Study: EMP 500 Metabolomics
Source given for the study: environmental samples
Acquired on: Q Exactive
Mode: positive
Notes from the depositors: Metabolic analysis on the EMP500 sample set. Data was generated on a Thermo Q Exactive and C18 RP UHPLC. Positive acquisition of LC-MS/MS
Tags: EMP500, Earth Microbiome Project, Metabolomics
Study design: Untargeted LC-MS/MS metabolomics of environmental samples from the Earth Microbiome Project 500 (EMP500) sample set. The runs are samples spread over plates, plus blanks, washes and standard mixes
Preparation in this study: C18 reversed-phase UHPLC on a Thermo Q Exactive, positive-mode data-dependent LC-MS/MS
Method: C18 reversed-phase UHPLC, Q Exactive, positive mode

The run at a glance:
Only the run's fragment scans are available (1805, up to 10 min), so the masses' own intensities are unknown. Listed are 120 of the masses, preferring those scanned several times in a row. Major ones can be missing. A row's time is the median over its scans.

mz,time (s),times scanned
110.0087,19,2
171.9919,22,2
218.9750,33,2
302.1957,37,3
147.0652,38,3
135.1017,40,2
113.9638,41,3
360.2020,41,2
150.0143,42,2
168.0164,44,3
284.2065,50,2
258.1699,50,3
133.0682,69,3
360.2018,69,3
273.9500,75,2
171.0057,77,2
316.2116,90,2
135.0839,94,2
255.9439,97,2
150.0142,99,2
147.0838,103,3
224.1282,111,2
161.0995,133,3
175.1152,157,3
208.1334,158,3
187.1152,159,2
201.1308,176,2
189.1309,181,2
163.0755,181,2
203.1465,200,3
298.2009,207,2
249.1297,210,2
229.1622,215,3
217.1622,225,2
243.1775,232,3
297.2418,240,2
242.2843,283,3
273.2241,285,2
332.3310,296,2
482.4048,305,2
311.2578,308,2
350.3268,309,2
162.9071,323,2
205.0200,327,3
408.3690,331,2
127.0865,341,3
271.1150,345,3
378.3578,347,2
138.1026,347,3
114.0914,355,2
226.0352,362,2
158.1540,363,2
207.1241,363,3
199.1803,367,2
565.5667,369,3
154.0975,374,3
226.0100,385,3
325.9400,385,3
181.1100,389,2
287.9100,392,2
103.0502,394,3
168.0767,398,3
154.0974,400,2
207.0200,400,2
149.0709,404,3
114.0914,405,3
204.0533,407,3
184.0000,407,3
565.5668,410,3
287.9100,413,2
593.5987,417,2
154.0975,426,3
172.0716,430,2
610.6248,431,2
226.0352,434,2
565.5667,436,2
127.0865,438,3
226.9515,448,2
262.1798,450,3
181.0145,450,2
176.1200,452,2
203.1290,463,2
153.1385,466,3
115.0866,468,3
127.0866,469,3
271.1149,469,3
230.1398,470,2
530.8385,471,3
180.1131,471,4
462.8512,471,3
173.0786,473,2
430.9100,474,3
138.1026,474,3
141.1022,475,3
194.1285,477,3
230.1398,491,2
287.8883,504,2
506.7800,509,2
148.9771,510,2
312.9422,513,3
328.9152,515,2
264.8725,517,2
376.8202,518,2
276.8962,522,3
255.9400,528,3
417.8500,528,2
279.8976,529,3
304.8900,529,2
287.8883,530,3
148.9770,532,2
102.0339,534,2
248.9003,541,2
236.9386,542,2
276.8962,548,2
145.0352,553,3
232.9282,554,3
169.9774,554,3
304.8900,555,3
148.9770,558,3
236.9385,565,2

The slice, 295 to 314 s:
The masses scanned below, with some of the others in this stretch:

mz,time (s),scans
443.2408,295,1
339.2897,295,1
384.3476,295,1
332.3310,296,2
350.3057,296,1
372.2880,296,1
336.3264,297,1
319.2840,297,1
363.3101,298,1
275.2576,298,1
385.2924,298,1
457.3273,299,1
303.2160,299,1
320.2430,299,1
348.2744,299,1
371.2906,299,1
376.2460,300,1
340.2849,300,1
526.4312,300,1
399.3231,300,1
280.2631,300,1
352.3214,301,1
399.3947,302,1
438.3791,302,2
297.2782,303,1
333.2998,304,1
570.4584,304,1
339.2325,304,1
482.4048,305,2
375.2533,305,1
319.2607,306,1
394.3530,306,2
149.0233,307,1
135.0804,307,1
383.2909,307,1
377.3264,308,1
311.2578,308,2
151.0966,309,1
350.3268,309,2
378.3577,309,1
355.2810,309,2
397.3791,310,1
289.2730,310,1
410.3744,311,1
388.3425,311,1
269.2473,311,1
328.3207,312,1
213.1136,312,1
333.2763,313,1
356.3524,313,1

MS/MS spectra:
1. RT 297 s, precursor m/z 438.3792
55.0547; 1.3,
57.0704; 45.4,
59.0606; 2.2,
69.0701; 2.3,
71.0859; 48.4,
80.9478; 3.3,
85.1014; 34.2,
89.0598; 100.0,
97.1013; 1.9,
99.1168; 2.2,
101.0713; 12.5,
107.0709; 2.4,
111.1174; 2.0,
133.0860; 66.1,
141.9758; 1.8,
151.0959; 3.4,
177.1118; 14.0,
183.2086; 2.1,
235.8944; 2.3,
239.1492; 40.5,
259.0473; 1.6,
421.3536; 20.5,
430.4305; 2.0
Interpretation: Likely formula C23H48O6 ([M+NH4]+, ion C23H52NO6+).
Peak assignments:
  421.3536 C23H49O6+ (NH3 lost)
  239.1492 C10H23O6+
  85.1014 C6H13+
  71.0859 C5H11+
  57.0704 C4H9+

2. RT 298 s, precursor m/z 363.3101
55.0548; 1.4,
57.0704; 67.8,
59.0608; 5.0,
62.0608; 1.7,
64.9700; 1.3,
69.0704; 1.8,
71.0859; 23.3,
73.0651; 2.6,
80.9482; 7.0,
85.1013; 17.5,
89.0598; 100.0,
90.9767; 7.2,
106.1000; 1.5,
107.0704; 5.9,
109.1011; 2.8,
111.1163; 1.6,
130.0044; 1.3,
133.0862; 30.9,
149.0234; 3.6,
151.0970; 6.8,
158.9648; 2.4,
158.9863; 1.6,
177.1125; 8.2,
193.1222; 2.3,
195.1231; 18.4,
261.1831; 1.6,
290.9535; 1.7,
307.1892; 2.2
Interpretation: Formula C20H42O5, ion [M+H]+. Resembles 3,6,9,12-Tetraoxatetracosan-1-ol (O(CCO)CCOCCOCCOCCCCCCCCCCCC) but not peak for peak; possibly an isomer. Chain, branch and double-bond positions are not determined.
Peak assignments:
  195.1231 C8H19O5+
  151.0970 C6H15O4+
  111.1163 C8H15+
  107.0704 C4H11O3+
  85.1013 C6H13+
  73.0651 C4H9O+
  71.0859 C5H11+
  69.0704 C5H9+
  57.0704 C4H9+
  55.0548 C4H7+

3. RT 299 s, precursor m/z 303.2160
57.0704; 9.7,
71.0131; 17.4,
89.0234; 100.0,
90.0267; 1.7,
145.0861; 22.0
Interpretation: Tentatively dibutyl 2-butoxybutanedioate, CCCCOC(=O)CC(OCCCC)C(=O)OCCCC (C16H30O5, [M+H]+).
Chance of each structure for C16H30O5 [M+H]+:
  dibutyl 2-butoxybutanedioate, CCCCOC(=O)CC(OCCCC)C(=O)OCCCC, p=0.60
  bis(2-methylpropyl) 2-(2-methylpropoxy)butanedioate, CC(C)COC(=O)CC(OCC(C)C)C(=O)OCC(C)C, p=0.09
  not listed, p=0.31
Peak assignments:
  145.0861 C7H13O3+
  89.0234 C3H5O3+
  71.0131 C3H3O2+
  57.0704 C4H9+

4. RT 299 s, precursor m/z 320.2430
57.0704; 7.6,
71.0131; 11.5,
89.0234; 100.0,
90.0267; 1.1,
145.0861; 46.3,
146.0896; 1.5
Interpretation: Appears at about the same time as scan 3, and together they fit one molecule, C16H30O5, as [M+H]+ there and [M+NH4]+ here. Tentatively dibutyl 2-butoxybutanedioate, CCCCOC(=O)CC(OCCCC)C(=O)OCCCC (C16H30O5, [M+NH4]+).
Chance of each structure for C16H30O5 [M+NH4]+:
  dibutyl 2-butoxybutanedioate, CCCCOC(=O)CC(OCCCC)C(=O)OCCCC, p=0.55
  bis(2-methylpropyl) 2-(2-methylpropoxy)butanedioate, CC(C)COC(=O)CC(OCC(C)C)C(=O)OCC(C)C, p=0.15
  bis(2-methylpropyl) 2-butoxybutanedioate, CCCCOC(CC(=O)OCC(C)C)C(=O)OCC(C)C, p=0.04
  not listed, p=0.26
Peak assignments:
  145.0861 C7H13O3+
  89.0234 C3H5O3+
  71.0131 C3H3O2+
  57.0704 C4H9+

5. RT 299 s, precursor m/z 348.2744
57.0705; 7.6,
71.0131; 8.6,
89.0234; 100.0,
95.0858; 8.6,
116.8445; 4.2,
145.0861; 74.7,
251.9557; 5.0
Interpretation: Composition C18H38NO5+; not identified further.
Peak assignments:
  145.0861 C7H13O3+
  95.0858 C7H11+
  89.0234 C3H5O3+
  71.0131 C3H3O2+
  57.0705 C4H9+

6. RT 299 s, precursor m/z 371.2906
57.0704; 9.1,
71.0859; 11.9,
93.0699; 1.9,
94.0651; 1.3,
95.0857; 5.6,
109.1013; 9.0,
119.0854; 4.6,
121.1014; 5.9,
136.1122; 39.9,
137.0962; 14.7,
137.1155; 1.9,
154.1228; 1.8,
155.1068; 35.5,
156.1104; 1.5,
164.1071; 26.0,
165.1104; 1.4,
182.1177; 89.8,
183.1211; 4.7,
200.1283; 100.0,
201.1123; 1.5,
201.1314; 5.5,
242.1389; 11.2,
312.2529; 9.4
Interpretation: Composition C20H39N2O4+; not identified further.
Peak assignments:
  312.2529 C18H34NO3+ (C2H5NO lost)
  242.1389 C12H20NO4+
  200.1283 C10H18NO3+
  182.1177 C10H16NO2+
  164.1071 C10H14NO+
  155.1068 C9H15O2+
  137.0962 C9H13O+
  136.1122 C9H14N+
  121.1014 C9H13+
  119.0854 C9H11+
  109.1013 C8H13+
  95.0857 C7H11+
  71.0859 C5H11+
  57.0704 C4H9+

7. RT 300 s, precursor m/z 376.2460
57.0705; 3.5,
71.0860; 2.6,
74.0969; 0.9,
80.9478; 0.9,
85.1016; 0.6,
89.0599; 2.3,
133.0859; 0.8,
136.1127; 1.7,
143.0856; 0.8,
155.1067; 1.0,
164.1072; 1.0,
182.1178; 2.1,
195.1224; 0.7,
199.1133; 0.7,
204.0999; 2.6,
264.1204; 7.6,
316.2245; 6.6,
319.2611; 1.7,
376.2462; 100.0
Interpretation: Likely formula C20H35NO4 ([M+Na]+, ion C20H35NNaO4+). Another ion of the same compound would help confirm this.
Peak assignments:
  376.2462 C20H35NNaO4+ (precursor)
  316.2245 C18H31NNaO2+ (C2H4O2 lost)
  264.1204 C12H19NNaO4+
  204.0999 C10H15NNaO2+
  182.1178 C10H16NO2+
  164.1072 C10H14NO+
  155.1067 C9H15O2+
  143.0856 C11H11+
  136.1127 C9H14N+
  85.1016 C6H13+
  74.0969 C4H12N+
  71.0860 C5H11+
  57.0705 C4H9+

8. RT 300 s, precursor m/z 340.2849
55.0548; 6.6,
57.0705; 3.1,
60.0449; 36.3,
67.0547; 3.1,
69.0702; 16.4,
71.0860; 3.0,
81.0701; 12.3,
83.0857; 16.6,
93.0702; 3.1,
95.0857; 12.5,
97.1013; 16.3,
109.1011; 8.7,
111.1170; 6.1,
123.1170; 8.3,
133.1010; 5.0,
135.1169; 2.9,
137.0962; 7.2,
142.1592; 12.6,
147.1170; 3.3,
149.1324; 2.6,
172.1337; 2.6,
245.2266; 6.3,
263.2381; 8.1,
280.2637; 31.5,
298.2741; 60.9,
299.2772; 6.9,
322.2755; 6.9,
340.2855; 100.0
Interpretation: Likely formula C20H37NO3 ([M+H]+, ion C20H38NO3+). Likely class: Fatty Acyls.
Peak assignments:
  340.2855 C20H38NO3+ (precursor)
  322.2755 C20H36NO2+ (H2O lost)
  298.2741 C18H36NO2+ (C2H2O lost)
  280.2637 C18H34NO+ (C2H4O2 lost)
  263.2381 C18H31O+ (C2H7NO2 lost)
  245.2266 C18H29+
  172.1337 C9H18NO2+
  149.1324 C11H17+
  147.1170 C11H15+
  142.1592 C9H20N+
  137.0962 C9H13O+
  135.1169 C10H15+
  133.1010 C10H13+
  123.1170 C9H15+
  111.1170 C8H15+
  109.1011 C8H13+
  97.1013 C7H13+
  95.0857 C7H11+
  93.0702 C7H9+
  83.0857 C6H11+
  81.0701 C6H9+
  71.0860 C5H11+
  69.0702 C5H9+
  67.0547 C5H7+
  60.0449 C2H6NO+
  57.0705 C4H9+
  55.0548 C4H7+

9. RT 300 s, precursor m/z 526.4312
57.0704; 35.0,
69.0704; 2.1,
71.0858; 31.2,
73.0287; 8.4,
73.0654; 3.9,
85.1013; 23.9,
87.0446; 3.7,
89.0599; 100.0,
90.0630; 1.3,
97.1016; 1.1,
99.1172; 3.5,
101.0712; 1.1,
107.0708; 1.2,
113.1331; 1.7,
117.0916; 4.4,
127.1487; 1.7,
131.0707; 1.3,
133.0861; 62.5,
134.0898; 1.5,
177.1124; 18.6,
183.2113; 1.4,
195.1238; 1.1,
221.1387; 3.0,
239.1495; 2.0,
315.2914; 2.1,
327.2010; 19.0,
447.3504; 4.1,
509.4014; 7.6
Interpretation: [M+NH4]+ of C27H56O8; a weak lead is CCCCCCCCCCCCCOCCOCCOCCOCCOCCOCCOCCO or something close to it. Likely class: Organooxygen compounds.
Peak assignments:
  327.2010 C14H31O8+
  117.0916 C6H13O2+
  85.1013 C6H13+
  73.0287 C3H5O2+
  71.0858 C5H11+
  57.0704 C4H9+

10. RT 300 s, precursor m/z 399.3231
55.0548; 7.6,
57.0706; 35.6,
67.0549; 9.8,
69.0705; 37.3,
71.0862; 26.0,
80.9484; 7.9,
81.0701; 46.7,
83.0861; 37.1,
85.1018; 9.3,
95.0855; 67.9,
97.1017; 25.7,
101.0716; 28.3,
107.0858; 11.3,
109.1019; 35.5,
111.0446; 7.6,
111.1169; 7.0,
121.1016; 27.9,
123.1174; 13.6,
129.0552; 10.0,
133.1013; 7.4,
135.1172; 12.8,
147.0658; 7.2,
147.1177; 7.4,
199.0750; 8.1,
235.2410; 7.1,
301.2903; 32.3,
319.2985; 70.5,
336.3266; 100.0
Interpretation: Tentative composition C27H43O2+. A better scan would help confirm this.
Peak assignments:
  319.2985 C22H39O+ (C5H4O lost)
  301.2903 C22H37+ (C5H6O2 lost)
  235.2410 C17H31+
  147.1177 C11H15+
  135.1172 C10H15+
  133.1013 C10H13+
  123.1174 C9H15+
  121.1016 C9H13+
  111.1169 C8H15+
  111.0446 C6H7O2+
  109.1019 C8H13+
  107.0858 C8H11+
  97.1017 C7H13+
  95.0855 C7H11+
  85.1018 C6H13+
  83.0861 C6H11+
  81.0701 C6H9+
  71.0862 C5H11+
  69.0705 C5H9+
  67.0549 C5H7+
  57.0706 C4H9+
  55.0548 C4H7+

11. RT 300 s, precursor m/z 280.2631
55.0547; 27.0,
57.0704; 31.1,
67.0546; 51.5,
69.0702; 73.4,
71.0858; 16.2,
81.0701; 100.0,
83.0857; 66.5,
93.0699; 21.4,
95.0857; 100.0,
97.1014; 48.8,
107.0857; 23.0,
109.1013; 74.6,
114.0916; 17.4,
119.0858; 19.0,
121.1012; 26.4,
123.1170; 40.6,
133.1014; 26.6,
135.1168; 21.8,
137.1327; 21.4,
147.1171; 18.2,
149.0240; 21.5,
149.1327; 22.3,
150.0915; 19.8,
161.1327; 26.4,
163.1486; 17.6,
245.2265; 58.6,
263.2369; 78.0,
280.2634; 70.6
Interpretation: Tentatively the lipid FA 18:2 amide (C18H33NO, [M+H]+).
Peak assignments:
  280.2634 C18H34NO+ (precursor)
  263.2369 C18H31O+ (NH3 lost)
  245.2265 C18H29+ (H2O + NH3 lost)
  163.1486 C12H19+
  149.1327 C11H17+
  147.1171 C11H15+
  137.1327 C10H17+
  135.1168 C10H15+
  133.1014 C10H13+
  123.1170 C9H15+
  121.1012 C9H13+
  119.0858 C9H11+
  114.0916 C6H12NO+
  109.1013 C8H13+
  107.0857 C8H11+
  97.1014 C7H13+
  95.0857 C7H11+
  93.0699 C7H9+
  83.0857 C6H11+
  81.0701 C6H9+
  71.0858 C5H11+
  69.0702 C5H9+
  67.0546 C5H7+
  57.0704 C4H9+
  55.0547 C4H7+

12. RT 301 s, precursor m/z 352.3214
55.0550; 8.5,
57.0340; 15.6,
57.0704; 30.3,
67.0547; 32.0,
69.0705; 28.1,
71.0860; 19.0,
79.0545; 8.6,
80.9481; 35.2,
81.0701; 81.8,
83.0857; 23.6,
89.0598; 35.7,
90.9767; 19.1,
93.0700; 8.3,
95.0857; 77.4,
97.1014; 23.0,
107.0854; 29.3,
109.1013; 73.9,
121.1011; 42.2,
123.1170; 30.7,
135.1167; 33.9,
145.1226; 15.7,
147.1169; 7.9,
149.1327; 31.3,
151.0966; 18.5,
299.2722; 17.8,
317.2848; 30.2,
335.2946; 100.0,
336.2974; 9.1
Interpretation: Composition C22H42NO2+; not identified further.
Peak assignments:
  335.2946 C22H39O2+ (NH3 lost)
  317.2848 C22H37O+ (H2O + NH3 lost)
  299.2722 C22H35+ (2 H2O + NH3 lost)
  149.1327 C11H17+
  147.1169 C11H15+
  145.1226 C8H17O2+
  135.1167 C10H15+
  123.1170 C9H15+
  121.1011 C9H13+
  109.1013 C8H13+
  107.0854 C8H11+
  97.1014 C7H13+
  95.0857 C7H11+
  93.0700 C7H9+
  83.0857 C6H11+
  81.0701 C6H9+
  79.0545 C6H7+
  71.0860 C5H11+
  69.0705 C5H9+
  67.0547 C5H7+
  57.0704 C4H9+
  57.0340 C3H5O+
  55.0550 C4H7+

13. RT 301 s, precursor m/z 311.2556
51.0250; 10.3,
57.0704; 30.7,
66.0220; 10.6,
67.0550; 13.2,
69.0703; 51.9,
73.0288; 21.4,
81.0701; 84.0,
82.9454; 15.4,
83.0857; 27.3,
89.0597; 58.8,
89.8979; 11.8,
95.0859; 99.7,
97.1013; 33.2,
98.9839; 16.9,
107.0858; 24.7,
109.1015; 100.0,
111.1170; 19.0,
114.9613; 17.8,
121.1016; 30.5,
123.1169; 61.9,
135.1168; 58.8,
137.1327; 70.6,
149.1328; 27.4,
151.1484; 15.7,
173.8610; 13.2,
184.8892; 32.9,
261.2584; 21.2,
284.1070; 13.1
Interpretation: Fragments with one fitting formula: 111.1170 C8H15+, 109.1015 C8H13+, 107.0858 C8H11+, 97.1013 C7H13+, 95.0859 C7H11+, 89.0597 C4H9O2+, 83.0857 C6H11+, 81.0701 C6H9+, 73.0288 C3H5O2+, 69.0703 C5H9+, 67.0550 C5H7+, 57.0704 C4H9+. Possible markers: 89.0597 (polyethylene glycol unit). No formula scored well. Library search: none.

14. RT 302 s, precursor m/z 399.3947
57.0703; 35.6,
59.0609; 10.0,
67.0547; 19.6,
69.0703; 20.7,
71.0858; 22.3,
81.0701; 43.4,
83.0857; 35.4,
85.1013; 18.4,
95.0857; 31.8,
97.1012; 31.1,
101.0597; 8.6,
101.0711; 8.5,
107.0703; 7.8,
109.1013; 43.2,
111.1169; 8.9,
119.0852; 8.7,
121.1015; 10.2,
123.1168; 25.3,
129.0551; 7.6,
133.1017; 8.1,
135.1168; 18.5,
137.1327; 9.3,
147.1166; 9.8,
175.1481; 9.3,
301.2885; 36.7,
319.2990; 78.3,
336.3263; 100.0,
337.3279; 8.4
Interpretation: Fragments with one fitting formula: 147.1166 C11H15+, 137.1327 C10H17+, 135.1168 C10H15+, 133.1017 C10H13+, 129.0551 C6H9O3+, 123.1168 C9H15+, 121.1015 C9H13+, 119.0852 C9H11+, 111.1169 C8H15+, 109.1013 C8H13+, 107.0703 C4H11O3+, 101.0711 C4H9N2O+, 97.1012 C7H13+, 95.0857 C7H11+, 85.1013 C6H13+, 83.0857 C6H11+, 81.0701 C6H9+, 71.0858 C5H11+, 69.0703 C5H9+, 67.0547 C5H7+, 59.0609 C2H7N2+, 57.0703 C4H9+. Candidate ion formulas, none certain: C24H51N2O2+, score 0.41. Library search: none.

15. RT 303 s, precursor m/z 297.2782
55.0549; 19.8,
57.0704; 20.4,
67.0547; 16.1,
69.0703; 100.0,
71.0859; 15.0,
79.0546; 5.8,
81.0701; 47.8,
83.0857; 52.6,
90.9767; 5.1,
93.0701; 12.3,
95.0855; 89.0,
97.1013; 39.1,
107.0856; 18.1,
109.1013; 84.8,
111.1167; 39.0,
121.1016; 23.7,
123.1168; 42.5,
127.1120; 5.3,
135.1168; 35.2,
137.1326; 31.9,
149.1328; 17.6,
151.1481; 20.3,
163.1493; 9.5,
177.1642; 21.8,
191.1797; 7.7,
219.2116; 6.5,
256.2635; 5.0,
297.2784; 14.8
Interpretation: Tentatively the lipid FA 18:1 methyl ester (C19H36O2, [M+H]+).
Peak assignments:
  297.2784 C19H37O2+ (precursor)
  219.2116 C16H27+
  151.1481 C11H19+
  149.1328 C11H17+
  137.1326 C10H17+
  135.1168 C10H15+
  127.1120 C8H15O+
  123.1168 C9H15+
  121.1016 C9H13+
  111.1167 C8H15+
  109.1013 C8H13+
  107.0856 C8H11+
  97.1013 C7H13+
  95.0855 C7H11+
  93.0701 C7H9+
  83.0857 C6H11+
  81.0701 C6H9+
  79.0546 C6H7+
  71.0859 C5H11+
  69.0703 C5H9+
  67.0547 C5H7+
  57.0704 C4H9+
  55.0549 C4H7+

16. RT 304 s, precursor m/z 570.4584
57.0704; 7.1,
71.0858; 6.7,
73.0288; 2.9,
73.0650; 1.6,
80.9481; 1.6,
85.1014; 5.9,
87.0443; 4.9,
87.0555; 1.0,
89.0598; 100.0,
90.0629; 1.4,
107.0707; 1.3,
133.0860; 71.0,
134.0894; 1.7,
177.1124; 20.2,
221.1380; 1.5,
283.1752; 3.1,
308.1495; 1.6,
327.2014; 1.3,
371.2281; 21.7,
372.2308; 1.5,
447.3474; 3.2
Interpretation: Likely formula C29H60O9 ([M+NH4]+, ion C29H64NO9+). Likely class: Organooxygen compounds.
Chance of each structure for C29H60O9 [M+NH4]+:
  CCCCCCCCCCCC(C)OCCOCCOCCOCCOCCOCCOCCOCCO, p=0.26
  CCCCCCCCCCCCCOCCOCCOCCOCCOCCOCCOCCOCCO, p=0.14
  CCCCCCCCCCC(CC)OCCOCCOCCOCCOCCOCCOCCOCCO (in silico), p=0.04
  CCCCCCC(CCCCCC)OCCOCCOCCOCCOCCOCCOCCOCCO (in silico), p=0.03
  not listed, p=0.53
Peak assignments:
  371.2281 C16H35O9+
  177.1124 C8H17O4+
  133.0860 C6H13O3+
  89.0598 C4H9O2+
  87.0443 C4H7O2+
  85.1014 C6H13+
  71.0858 C5H11+
  57.0704 C4H9+

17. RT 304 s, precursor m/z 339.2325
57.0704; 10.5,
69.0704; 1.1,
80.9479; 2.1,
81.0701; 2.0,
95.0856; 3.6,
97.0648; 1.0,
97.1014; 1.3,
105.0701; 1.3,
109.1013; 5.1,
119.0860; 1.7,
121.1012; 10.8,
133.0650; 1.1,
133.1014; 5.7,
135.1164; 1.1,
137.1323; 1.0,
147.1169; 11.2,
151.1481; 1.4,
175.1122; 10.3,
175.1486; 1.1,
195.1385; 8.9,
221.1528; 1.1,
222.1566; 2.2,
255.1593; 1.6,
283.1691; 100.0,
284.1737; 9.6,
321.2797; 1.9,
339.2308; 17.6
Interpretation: Composition C23H31O2+; not identified further.
Peak assignments:
  339.2308 C23H31O2+ (precursor)
  283.1691 C19H23O2+ (C4H8 lost)
  195.1385 C12H19O2+
  175.1122 C12H15O+
  147.1169 C11H15+
  133.1014 C10H13+
  121.1012 C9H13+
  109.1013 C8H13+
  57.0704 C4H9+

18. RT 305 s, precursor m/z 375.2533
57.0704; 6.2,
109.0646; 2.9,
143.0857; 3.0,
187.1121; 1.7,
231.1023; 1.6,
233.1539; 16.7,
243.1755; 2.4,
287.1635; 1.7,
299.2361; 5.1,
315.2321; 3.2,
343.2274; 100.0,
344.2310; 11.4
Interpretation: Likely formula C23H34O4 ([M+H]+, ion C23H35O4+).
Chance of each structure for C23H34O4 [M+H]+:
  COC(=O)C1CCCCC1C(=O)c1cc(C(C)(C)C)c(O)c(C(C)(C)C)c1 (in silico), p=0.10
  not listed, p=0.90
Peak assignments:
  343.2274 C22H31O3+ (CH4O lost)
  299.2361 C21H31O+ (C2H4O3 lost)
  233.1539 C15H21O2+
  57.0704 C4H9+

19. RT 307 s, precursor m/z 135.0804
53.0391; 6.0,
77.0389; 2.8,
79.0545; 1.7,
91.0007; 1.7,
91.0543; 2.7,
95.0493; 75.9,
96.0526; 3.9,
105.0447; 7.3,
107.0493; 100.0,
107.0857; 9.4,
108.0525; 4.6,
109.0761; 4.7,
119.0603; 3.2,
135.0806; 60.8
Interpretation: Composition C9H11O+; not identified further.
Peak assignments:
  135.0806 C9H11O+ (precursor)
  107.0857 C8H11+ (CO lost)
  107.0493 C7H7O+ (C2H4 lost)
  95.0493 C6H7O+ (C3H4 lost)
  53.0391 C4H5+ (C5H6O lost)

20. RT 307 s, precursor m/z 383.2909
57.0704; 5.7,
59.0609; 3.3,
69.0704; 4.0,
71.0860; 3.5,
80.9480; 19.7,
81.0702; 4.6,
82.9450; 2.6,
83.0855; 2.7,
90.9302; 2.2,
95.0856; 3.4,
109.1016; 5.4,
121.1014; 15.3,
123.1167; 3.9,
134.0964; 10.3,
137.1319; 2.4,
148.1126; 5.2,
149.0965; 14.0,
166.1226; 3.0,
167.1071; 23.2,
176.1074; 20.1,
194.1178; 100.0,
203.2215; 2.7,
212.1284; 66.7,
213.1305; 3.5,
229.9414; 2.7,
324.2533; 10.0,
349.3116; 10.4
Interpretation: Likely formula C21H35NO4 ([M+NH4]+, ion C21H39N2O4+).
Peak assignments:
  324.2533 C19H34NO3+ (C2H5NO lost)
  212.1284 C11H18NO3+
  194.1178 C11H16NO2+
  176.1074 C11H14NO+
  167.1071 C10H15O2+
  149.0965 C10H13O+
  148.1126 C10H14N+
  134.0964 C9H12N+
  121.1014 C9H13+
  109.1016 C8H13+
  81.0702 C6H9+
  69.0704 C5H9+
  57.0704 C4H9+

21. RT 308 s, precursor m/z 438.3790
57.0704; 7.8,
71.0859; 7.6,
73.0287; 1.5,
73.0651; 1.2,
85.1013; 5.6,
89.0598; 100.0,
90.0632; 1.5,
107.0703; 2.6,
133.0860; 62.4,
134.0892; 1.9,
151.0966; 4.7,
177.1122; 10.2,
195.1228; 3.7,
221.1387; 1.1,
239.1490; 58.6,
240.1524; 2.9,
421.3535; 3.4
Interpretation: Likely formula C23H48O6 ([M+NH4]+, ion C23H52NO6+).
Chance of each structure for C23H48O6 [M+NH4]+:
  2-[2-[2-[2-(2-tridecoxyethoxy)ethoxy]ethoxy]ethoxy]ethanol, CCCCCCCCCCCCCOCCOCCOCCOCCOCCO, p=0.22
  CCCCCCCCCCCC(C)OCCOCCOCCOCCOCCO (in silico), p=0.05
  not listed, p=0.73
Peak assignments:
  239.1490 C10H23O6+
  151.0966 C6H15O4+
  85.1013 C6H13+
  71.0859 C5H11+
  57.0704 C4H9+

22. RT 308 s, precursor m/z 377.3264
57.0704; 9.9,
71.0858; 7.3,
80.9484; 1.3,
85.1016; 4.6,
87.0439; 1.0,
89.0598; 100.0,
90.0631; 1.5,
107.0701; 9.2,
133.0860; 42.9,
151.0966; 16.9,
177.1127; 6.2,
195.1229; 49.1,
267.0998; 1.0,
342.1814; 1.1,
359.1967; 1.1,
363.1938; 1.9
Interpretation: Composition C21H45O5+; not identified further. Likely class: Organooxygen compounds.
Peak assignments:
  195.1229 C8H19O5+
  151.0966 C6H15O4+
  107.0701 C4H11O3+
  85.1016 C6H13+
  71.0858 C5H11+
  57.0704 C4H9+

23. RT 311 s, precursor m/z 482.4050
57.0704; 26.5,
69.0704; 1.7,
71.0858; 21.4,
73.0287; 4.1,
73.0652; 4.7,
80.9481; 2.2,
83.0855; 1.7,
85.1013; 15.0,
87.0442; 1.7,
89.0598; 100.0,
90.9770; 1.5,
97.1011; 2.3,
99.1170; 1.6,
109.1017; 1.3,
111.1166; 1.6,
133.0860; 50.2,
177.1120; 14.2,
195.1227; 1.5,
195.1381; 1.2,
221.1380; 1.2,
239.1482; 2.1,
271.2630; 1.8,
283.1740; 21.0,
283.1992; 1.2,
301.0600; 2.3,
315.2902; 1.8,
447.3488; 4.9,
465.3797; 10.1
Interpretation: Likely formula C25H52O7 ([M+NH4]+, ion C25H56NO7+).
Peak assignments:
  465.3797 C25H53O7+ (NH3 lost)
  283.1740 C12H27O7+
  85.1013 C6H13+
  73.0652 C4H9O+
  73.0287 C3H5O2+
  71.0858 C5H11+
  57.0704 C4H9+

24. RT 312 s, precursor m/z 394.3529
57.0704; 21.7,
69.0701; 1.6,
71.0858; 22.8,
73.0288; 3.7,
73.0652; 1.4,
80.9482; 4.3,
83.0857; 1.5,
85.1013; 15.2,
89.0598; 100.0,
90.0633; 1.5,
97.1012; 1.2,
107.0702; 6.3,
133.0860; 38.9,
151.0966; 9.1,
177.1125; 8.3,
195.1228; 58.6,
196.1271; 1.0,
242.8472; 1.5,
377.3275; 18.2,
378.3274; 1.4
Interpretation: Likely formula C21H44O5 ([M+NH4]+, ion C21H48NO5+).
Peak assignments:
  377.3275 C21H45O5+ (NH3 lost)
  195.1228 C8H19O5+
  151.0966 C6H15O4+
  107.0702 C4H11O3+
  85.1013 C6H13+
  71.0858 C5H11+
  57.0704 C4H9+

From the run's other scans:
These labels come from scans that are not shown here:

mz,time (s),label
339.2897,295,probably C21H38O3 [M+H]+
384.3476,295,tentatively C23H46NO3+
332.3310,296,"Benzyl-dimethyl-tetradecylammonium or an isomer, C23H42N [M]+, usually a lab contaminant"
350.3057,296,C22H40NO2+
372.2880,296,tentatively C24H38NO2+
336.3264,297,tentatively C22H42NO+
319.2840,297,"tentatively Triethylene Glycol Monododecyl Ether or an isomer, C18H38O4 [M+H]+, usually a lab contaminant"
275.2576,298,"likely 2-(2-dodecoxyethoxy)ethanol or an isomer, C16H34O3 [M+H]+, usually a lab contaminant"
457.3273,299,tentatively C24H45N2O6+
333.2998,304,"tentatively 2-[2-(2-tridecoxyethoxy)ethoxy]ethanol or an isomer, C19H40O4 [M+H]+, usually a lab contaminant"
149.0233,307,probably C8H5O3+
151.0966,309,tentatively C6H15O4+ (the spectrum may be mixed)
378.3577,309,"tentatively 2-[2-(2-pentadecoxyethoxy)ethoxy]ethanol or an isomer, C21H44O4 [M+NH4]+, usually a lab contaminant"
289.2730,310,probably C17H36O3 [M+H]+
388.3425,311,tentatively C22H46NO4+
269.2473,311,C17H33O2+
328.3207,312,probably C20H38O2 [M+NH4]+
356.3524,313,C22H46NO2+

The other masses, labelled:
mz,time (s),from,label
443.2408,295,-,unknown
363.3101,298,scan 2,"tentatively 3,6,9,12-Tetraoxatetracosan-1-ol or an isomer, C20H42O5 [M+H]+, usually a lab contaminant"
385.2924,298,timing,"probably [M+Na]+ of the molecule that gives 363.3101 (tentatively 3,6,9,12-Tetraoxatetracosan-1-ol or an isomer), usually a lab contaminant"
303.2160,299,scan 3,"tentatively dibutyl 2-butoxybutanedioate, C16H30O5 [M+H]+, usually a lab contaminant"
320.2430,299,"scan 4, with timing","probably [M+NH4]+ of the molecule that gives 303.2160 (tentatively dibutyl 2-butoxybutanedioate), usually a lab contaminant"
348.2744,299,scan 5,C18H38NO5+
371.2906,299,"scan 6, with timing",probably [M+NH4]+ of the molecule that gives 376.2460 (C20H35NO4)
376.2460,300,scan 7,probably C20H35NO4 [M+Na]+
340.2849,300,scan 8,probably C20H37NO3 [M+H]+
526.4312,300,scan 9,"tentatively CCCCCCCCCCCCCOCCOCCOCCOCCOCCOCCOCCO or an isomer, C27H56O8 [M+NH4]+, usually a lab contaminant"
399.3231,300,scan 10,tentatively C27H43O2+
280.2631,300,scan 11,"tentatively FA 18:2 amide, C18H33NO [M+H]+"
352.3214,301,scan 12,C22H42NO2+
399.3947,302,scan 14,unknown
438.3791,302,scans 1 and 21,"probably C23H48O6 [M+NH4]+, in a PEG-type series, so probably a contaminant"
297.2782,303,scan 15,"tentatively FA 18:1 methyl ester, C19H36O2 [M+H]+"
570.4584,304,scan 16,"probably C29H60O9 [M+NH4]+, in a PEG-type series, so probably a contaminant"
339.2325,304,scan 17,C23H31O2+
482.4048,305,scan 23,"probably C25H52O7 [M+NH4]+, in a PEG-type series, so probably a contaminant"
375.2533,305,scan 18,probably C23H34O4 [M+H]+
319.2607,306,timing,probably [M+Na]+ of the molecule that gives 297.2782 (tentatively FA 18:1 methyl ester)
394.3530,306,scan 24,"probably C21H44O5 [M+NH4]+, in a PEG-type series, so probably a contaminant"
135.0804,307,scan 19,C9H11O+
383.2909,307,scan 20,probably C21H35NO4 [M+NH4]+
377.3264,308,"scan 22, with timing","probably [M+H]+ of the molecule that gives 394.3530 (C21H44O5), in a PEG-type series, so probably a contaminant"
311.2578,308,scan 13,unknown
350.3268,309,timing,"probably [M+NH4]+ of the molecule that gives 333.2998 (tentatively 2-[2-(2-tridecoxyethoxy)ethoxy]ethanol or an isomer), usually a lab contaminant"
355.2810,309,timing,"probably [M+Na]+ of the molecule that gives 333.2998 (tentatively 2-[2-(2-tridecoxyethoxy)ethoxy]ethanol or an isomer), usually a lab contaminant"
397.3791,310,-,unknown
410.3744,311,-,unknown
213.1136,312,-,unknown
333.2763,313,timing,probably [M+Na]+ of the molecule that gives 328.3207 (C20H38O2)

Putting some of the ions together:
- At 298 s, 2 masses probably come from one molecule, tentatively 3,6,9,12-Tetraoxatetracosan-1-ol or an isomer (C20H42O5), usually a lab contaminant: 363.3101 [M+H]+ and 385.2924 [M+Na]+.
- At 299 s, 2 masses probably come from one molecule, tentatively dibutyl 2-butoxybutanedioate (C16H30O5), usually a lab contaminant: 303.2160 [M+H]+ and 320.2430 [M+NH4]+.
- At 300 s, 2 masses probably come from one molecule, C20H35NO4: 376.2460 [M+Na]+ and 371.2906 [M+NH4]+.
- At 303 s, 2 masses probably come from one molecule, tentatively FA 18:1 methyl ester (C19H36O2): 297.2782 [M+H]+ and 319.2607 [M+Na]+.
- At 304 s, 3 masses probably come from one molecule, tentatively 2-[2-(2-tridecoxyethoxy)ethoxy]ethanol or an isomer (C19H40O4), usually a lab contaminant: 333.2998 [M+H]+, 355.2810 [M+Na]+ and 350.3268 [M+NH4]+.
- At 306 s, 2 masses probably come from one molecule, C21H44O5, in a PEG-type series, so probably a contaminant: 394.3530 [M+NH4]+ and 377.3264 [M+H]+.
- At 312 s, 2 masses probably come from one molecule, C20H38O2: 328.3207 [M+NH4]+ and 333.2763 [M+Na]+.